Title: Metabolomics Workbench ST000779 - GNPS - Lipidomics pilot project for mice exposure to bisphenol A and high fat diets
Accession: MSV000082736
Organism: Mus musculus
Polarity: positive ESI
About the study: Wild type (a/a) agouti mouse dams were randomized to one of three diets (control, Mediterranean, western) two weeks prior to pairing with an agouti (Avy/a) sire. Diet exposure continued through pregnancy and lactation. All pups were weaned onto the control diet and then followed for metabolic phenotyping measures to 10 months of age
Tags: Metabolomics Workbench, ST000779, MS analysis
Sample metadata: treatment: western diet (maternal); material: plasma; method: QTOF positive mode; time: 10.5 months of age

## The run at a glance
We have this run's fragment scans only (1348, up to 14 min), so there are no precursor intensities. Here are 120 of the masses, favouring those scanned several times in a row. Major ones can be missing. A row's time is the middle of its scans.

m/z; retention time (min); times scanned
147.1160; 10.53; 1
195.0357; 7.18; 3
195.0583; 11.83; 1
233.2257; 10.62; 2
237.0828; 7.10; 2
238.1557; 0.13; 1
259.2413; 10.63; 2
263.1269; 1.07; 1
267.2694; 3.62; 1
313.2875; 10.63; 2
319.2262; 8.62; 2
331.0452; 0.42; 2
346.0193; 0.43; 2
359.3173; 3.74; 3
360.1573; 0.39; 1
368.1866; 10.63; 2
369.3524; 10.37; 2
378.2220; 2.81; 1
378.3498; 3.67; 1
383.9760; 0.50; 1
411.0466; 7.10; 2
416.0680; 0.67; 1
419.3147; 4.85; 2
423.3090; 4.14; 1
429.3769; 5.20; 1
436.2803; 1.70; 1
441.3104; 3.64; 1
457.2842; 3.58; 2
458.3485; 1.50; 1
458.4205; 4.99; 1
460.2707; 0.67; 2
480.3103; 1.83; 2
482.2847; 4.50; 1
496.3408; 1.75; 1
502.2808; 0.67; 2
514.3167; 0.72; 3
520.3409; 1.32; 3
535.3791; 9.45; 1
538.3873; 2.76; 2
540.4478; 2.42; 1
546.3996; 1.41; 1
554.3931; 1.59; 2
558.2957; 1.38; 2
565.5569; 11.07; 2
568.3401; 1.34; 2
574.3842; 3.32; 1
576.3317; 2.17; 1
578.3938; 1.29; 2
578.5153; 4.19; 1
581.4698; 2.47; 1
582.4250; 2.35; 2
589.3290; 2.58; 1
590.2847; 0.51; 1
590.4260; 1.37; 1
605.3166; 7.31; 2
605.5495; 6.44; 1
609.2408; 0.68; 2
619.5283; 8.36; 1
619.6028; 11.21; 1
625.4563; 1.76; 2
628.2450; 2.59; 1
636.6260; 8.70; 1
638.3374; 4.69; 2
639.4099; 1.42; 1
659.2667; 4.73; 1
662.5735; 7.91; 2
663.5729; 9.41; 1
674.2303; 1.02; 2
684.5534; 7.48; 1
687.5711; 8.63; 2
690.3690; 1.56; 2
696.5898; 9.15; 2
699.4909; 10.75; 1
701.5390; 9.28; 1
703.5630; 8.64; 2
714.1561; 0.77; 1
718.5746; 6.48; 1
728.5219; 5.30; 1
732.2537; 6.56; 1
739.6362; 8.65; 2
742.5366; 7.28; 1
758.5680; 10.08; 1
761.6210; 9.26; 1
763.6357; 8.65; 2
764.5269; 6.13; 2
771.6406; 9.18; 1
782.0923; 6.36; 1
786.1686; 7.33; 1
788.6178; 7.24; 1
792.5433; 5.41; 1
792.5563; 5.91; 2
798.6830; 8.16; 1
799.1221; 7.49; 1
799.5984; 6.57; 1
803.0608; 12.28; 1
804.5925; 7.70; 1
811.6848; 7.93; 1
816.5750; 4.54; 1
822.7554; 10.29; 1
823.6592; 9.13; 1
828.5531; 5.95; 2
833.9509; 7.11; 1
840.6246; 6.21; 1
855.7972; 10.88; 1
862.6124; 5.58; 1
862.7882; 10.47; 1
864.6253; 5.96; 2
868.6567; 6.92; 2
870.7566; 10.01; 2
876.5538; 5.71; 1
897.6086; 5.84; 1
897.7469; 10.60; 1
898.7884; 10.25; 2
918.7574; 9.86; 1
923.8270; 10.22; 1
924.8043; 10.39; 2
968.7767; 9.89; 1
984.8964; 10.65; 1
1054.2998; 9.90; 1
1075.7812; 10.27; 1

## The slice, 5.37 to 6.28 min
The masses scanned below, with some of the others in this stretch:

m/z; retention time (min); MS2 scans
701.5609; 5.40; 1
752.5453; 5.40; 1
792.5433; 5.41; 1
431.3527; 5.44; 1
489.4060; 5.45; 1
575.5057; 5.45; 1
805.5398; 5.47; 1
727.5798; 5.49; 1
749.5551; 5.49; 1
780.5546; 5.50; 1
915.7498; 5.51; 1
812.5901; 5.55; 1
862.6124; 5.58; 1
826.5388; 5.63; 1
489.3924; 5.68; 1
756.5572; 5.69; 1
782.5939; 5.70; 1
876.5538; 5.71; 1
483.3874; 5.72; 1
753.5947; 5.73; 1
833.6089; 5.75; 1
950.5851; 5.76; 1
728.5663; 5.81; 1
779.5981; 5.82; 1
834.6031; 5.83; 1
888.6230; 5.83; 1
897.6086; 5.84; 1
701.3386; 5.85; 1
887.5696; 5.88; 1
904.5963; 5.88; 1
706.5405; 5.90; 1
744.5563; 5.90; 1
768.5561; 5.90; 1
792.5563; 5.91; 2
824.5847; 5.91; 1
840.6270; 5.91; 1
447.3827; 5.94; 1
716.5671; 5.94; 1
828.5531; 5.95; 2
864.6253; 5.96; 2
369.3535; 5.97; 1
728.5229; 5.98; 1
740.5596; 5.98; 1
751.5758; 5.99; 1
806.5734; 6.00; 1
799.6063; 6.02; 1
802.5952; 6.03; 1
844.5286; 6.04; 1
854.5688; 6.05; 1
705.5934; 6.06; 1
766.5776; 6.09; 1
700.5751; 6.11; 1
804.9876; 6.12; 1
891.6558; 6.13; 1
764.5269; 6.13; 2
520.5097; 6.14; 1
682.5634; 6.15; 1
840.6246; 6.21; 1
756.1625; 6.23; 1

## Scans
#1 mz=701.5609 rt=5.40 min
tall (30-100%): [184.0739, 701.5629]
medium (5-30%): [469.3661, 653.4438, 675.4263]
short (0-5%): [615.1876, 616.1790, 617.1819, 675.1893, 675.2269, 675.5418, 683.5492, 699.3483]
Fragments are those of a sphingomyelin. Mass fits SM 34:2;O2, C39H77N2O6P, as [M+H]+. Only the total of carbons and double bonds is known.
Annotated peaks: 184.0739: C5H15NO4P+; 701.5629: precursor

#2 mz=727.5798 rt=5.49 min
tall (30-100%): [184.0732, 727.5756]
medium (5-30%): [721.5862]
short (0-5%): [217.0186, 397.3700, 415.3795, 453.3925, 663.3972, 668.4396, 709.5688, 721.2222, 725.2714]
Fragments are those of a sphingomyelin. Mass fits SM 36:3;O2, C41H79N2O6P, as [M+H]+.
Annotated peaks: 184.0732: C5H15NO4P+; 727.5756: precursor

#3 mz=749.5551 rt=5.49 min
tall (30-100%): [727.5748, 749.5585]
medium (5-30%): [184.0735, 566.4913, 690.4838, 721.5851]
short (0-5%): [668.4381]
Composition C41H79N2NaO6P+; not identified further. Another ion of the same compound would help confirm this. Some main peaks are unassigned, so the spectrum may be mixed.

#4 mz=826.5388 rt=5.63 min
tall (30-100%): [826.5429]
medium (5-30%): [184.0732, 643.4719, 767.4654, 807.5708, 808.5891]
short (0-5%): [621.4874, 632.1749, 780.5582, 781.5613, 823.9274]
Ion C46H78NNaO8P+, likely [M+Na]+ of C46H78NO8P; structure open. Confidence 0.96. Likely class: Glycerophospholipids.
Annotated peaks: 767.4654: C43H69NaO8P+ (loss of C3H9N); 826.5429: precursor

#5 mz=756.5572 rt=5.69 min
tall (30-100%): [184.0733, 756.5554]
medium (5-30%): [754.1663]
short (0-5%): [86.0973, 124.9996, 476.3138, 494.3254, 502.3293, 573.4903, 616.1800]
Fragments are those of a phosphatidylcholine. Mass fits PC 34:3, C42H78NO8P, as [M+H]+.
Annotated peaks: 184.0733: C5H15NO4P+; 494.3254: C24H49NO7P+; 756.5554: precursor

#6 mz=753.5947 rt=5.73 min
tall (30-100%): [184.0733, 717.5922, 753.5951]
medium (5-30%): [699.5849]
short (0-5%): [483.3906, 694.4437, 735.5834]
Ion formula probably C43H82N2O6P+.

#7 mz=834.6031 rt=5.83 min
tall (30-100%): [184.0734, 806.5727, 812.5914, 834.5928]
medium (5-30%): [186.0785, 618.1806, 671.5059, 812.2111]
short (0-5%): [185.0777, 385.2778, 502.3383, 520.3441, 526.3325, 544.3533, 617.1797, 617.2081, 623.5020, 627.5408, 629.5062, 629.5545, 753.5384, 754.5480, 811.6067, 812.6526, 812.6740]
phosphatidylcholine; PC 40:6; C48H84NO8P; [M+H]+. Only the total of carbons and double bonds is known.
Annotated peaks: 184.0734: C5H15NO4P+; 520.3441: C26H51NO7P+; 526.3325: C28H49NO6P+; 806.5727: C46H81NO8P+ (loss of C2H4)

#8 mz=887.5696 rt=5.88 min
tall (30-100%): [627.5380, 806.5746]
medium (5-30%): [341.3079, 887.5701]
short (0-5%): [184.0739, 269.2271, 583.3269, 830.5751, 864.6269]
Tentatively the lipid PI 38:4 (C47H83O13P, [M+H]+). This scan alone may not settle the call. Confidence 0.53.
Annotated peaks: 341.3079: C21H41O3+; 627.5380: C41H71O4+; 887.5701: precursor

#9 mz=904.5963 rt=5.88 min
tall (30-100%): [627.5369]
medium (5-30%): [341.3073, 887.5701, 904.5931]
Appears at about the same time as scan 8, and the two masses fit one molecule, C47H83O13P, as [M+H]+ there and [M+NH4]+ here. So this ion is probably C47H87NO13P+.
Annotated peaks: 341.3073: C21H41O3+; 627.5369: C41H71O4+; 887.5701: C47H84O13P+ (loss of NH3); 904.5931: precursor

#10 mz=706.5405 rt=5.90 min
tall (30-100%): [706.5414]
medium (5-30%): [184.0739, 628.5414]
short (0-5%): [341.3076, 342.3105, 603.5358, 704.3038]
PC 30:0, C38H76NO8P, [M+H]+; phosphatidylcholine by its class-specific fragments.
Annotated peaks: 184.0739: C5H15NO4P+; 706.5414: precursor

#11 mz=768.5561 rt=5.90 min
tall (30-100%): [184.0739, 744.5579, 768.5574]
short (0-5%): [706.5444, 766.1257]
Ion formula probably C43H79NO8P+.

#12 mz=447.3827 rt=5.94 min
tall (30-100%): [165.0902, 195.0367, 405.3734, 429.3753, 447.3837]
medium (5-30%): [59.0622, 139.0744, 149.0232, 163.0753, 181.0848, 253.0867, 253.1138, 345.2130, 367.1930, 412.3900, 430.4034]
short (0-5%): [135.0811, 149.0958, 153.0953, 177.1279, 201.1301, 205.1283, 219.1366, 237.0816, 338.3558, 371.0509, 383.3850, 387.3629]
Ion formula probably C29H51O3+.

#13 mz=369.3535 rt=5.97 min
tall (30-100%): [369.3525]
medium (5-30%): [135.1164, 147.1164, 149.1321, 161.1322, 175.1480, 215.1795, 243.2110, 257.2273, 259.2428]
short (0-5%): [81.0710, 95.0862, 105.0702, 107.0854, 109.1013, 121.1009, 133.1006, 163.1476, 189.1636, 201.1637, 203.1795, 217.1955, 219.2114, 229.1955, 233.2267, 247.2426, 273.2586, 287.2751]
[M+H-H2O]+ of C27H46O; a weak lead is Cholesterol, CC(C)CCCC(C)C1CCC2C3CC=C4CC(O)CCC4(C)C3CCC12C or something close to it. Confidence 0.61. Likely class: Steroids and steroid derivatives.
Chance of each structure for C27H46O [M+H-H2O]+: Cholesterol, CC(C)CCCC(C)C1CCC2C3CC=C4CC(O)CCC4(C)C3CCC12C, p=30%; something else, p=70%
Annotated peaks: 81.0710: C6H9+; 95.0862: C7H11+; 105.0702: C8H9+; 107.0854: C8H11+; 109.1013: C8H13+; 121.1009: C9H13+; 161.1322: C12H17+; 175.1480: C13H19+; 189.1636: C14H21+; 201.1637: C15H21+; 203.1795: C15H23+; 215.1795: C16H23+; 217.1955: C16H25+; 219.2114: C16H27+; 229.1955: C17H25+; 233.2267: C17H29+; 243.2110: C18H27+; 247.2426: C18H31+; 257.2273: C19H29+; 259.2428: C19H31+; 273.2586: C20H33+ (loss of C7H12); 287.2751: C21H35+ (loss of C6H10); 369.3525: precursor

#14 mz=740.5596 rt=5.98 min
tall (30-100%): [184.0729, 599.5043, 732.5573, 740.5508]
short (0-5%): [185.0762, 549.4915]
ether phosphatidylcholine; PC O-34:4; C42H78NO7P; [M+H]+. Only the total of carbons and double bonds is known.
Annotated peaks: 599.5043: C39H67O4+

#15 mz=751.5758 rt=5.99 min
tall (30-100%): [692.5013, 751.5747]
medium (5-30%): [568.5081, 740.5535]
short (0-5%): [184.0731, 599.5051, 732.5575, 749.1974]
Ion C41H81N2NaO6P+, likely [M+Na]+ of C41H81N2O6P; structure open. Confidence 0.93. Likely class: Sphingolipids.
Annotated peaks: 692.5013: C38H72NNaO6P+ (loss of C3H9N); 751.5747: precursor

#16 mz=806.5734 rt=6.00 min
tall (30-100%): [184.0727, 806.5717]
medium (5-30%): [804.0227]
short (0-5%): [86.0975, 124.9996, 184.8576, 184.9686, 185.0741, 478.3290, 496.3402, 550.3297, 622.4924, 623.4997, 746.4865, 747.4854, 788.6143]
[M+H]+ of PC 38:6, C46H80NO8P (rule-based lipid annotation).

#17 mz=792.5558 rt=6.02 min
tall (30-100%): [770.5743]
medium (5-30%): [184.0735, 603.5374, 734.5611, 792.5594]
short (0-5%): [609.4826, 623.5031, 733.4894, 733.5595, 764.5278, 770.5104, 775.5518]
Ion formula probably C45H79NO8P+. Some main peaks are unassigned, so the spectrum may be mixed.

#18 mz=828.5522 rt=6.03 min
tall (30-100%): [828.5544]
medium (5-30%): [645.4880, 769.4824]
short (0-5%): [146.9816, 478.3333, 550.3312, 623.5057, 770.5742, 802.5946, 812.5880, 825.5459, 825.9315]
Elutes with scan 16, and together they fit one molecule, C46H80NO8P, as [M+H]+ there and [M+Na]+ here. The ion is then C46H80NNaO8P+.
Annotated peaks: 769.4824: C43H71NaO8P+ (loss of C3H9N); 828.5544: precursor

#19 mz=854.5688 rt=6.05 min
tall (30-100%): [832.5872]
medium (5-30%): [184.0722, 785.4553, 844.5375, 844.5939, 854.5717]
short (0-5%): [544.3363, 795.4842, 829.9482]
Ion formula probably C50H81NO8P+. This scan alone may not settle the call. Some main peaks are unassigned, so the spectrum may be mixed.

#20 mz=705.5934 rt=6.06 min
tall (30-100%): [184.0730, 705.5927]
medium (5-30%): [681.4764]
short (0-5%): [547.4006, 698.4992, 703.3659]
[M+H]+ of SM 34:0;O2, C39H81N2O6P (rule-based lipid annotation). Only the total of carbons and double bonds is known.
Annotated peaks: 184.0730: C5H15NO4P+; 705.5927: precursor

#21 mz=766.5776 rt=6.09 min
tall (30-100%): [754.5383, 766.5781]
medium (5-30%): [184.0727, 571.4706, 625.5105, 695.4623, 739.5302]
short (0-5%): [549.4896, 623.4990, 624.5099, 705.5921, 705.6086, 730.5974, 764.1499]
Ion formula probably C44H81NO7P+.

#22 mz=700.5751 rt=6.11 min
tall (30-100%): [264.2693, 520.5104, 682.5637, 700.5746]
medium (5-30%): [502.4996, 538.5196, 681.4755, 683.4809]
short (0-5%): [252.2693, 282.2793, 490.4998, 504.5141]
Lipid: HexCer 18:1;O2/16:0 (C40H77NO8, [M+H]+).
Annotated peaks: 264.2693: C18H34N+; 282.2793: C18H36NO+; 502.4996: C34H64NO+; 520.5104: C34H66NO2+; 538.5196: C34H68NO3+; 682.5637: C40H76NO7+ (loss of H2O); 700.5746: precursor

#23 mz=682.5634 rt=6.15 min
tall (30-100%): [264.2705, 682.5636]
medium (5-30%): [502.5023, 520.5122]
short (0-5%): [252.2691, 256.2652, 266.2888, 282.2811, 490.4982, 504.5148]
Appears at about the same time as scan 22, and the two masses fit one molecule, C40H77NO8, as [M+H]+ there and [M+H-H2O]+ here. That would make the ion C40H76NO7+.
Annotated peaks: 252.2691: C17H34N+; 264.2705: C18H34N+; 282.2811: C18H36NO+; 502.5023: C34H64NO+; 504.5148: C34H66NO+; 520.5122: C34H66NO2+; 682.5636: precursor

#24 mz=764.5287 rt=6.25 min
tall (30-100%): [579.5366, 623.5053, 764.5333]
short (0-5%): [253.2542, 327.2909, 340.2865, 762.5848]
phosphatidylethanolamine; PE 38:6; C43H74NO8P; [M+H]+.
Annotated peaks: 579.5366: C37H71O4+; 623.5053: C41H67O4+; 764.5333: precursor

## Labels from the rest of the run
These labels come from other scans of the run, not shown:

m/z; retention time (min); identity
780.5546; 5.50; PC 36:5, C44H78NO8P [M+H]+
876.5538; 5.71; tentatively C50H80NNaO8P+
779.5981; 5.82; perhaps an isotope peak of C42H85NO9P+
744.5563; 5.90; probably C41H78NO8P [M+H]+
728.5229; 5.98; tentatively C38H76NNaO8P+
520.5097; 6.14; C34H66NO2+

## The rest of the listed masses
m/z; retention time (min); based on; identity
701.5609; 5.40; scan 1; SM 34:2;O2, C39H77N2O6P [M+H]+
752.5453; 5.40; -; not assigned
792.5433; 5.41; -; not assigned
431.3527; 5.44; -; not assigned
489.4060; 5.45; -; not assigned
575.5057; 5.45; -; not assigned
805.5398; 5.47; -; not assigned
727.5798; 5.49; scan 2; SM 36:3;O2, C41H79N2O6P [M+H]+
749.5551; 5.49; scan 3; probably C41H79N2NaO6P+ (the spectrum may be mixed)
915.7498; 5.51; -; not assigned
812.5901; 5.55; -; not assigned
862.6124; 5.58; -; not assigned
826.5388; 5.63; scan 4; probably C46H78NO8P [M+Na]+
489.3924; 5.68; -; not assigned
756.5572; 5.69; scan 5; PC 34:3, C42H78NO8P [M+H]+
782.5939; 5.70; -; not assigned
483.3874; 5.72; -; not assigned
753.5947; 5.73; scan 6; tentatively C43H82N2O6P+
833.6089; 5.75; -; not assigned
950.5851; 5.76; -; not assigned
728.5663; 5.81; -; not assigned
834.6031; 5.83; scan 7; PC 40:6, C48H84NO8P [M+H]+
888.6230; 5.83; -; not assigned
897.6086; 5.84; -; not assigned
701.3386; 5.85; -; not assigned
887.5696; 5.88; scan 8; tentatively PI 38:4, C47H83O13P [M+H]+
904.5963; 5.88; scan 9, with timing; probably [M+NH4]+ of the molecule that gives 887.5696 (tentatively PI 38:4)
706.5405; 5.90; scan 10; PC 30:0, C38H76NO8P [M+H]+
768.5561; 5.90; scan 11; tentatively C43H79NO8P+
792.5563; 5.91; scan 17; tentatively C45H79NO8P+ (the spectrum may be mixed)
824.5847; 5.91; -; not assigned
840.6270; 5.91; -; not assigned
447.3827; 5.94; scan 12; tentatively C29H51O3+
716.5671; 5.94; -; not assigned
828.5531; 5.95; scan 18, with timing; probably [M+Na]+ of the molecule that gives 806.5734 (PC 38:6)
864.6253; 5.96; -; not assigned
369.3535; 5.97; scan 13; tentatively Cholesterol or an isomer, C27H46O [M+H-H2O]+
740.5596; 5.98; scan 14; PC O-34:4, C42H78NO7P [M+H]+
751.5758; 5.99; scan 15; probably C41H81N2O6P [M+Na]+
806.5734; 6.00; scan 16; PC 38:6, C46H80NO8P [M+H]+
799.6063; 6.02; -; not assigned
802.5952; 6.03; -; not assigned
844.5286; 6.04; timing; probably [M+K]+ of the molecule that gives 806.5734 (PC 38:6)
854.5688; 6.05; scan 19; tentatively C50H81NO8P+ (the spectrum may be mixed)
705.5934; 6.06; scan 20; SM 34:0;O2, C39H81N2O6P [M+H]+
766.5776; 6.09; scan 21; tentatively C44H81NO7P+
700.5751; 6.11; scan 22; HexCer 18:1;O2/16:0, C40H77NO8 [M+H]+
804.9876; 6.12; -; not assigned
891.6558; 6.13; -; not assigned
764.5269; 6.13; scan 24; PE 38:6, C43H74NO8P [M+H]+
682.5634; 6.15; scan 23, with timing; probably [M+H-H2O]+ of the molecule that gives 700.5751 (HexCer 18:1;O2/16:0)
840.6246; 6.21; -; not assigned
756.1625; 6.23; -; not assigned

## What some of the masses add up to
- At 5.88 min, 2 masses probably come from one molecule, tentatively PI 38:4 (C47H83O13P): 887.5696 [M+H]+ and 904.5963 [M+NH4]+.
- At 6.00 min, 3 masses probably come from one molecule, PC 38:6 (C46H80NO8P): 806.5734 [M+H]+, 828.5531 [M+Na]+ and 844.5286 [M+K]+.
- At 6.11 min, 2 masses probably come from one molecule, HexCer 18:1;O2/16:0 (C40H77NO8): 700.5751 [M+H]+ and 682.5634 [M+H-H2O]+.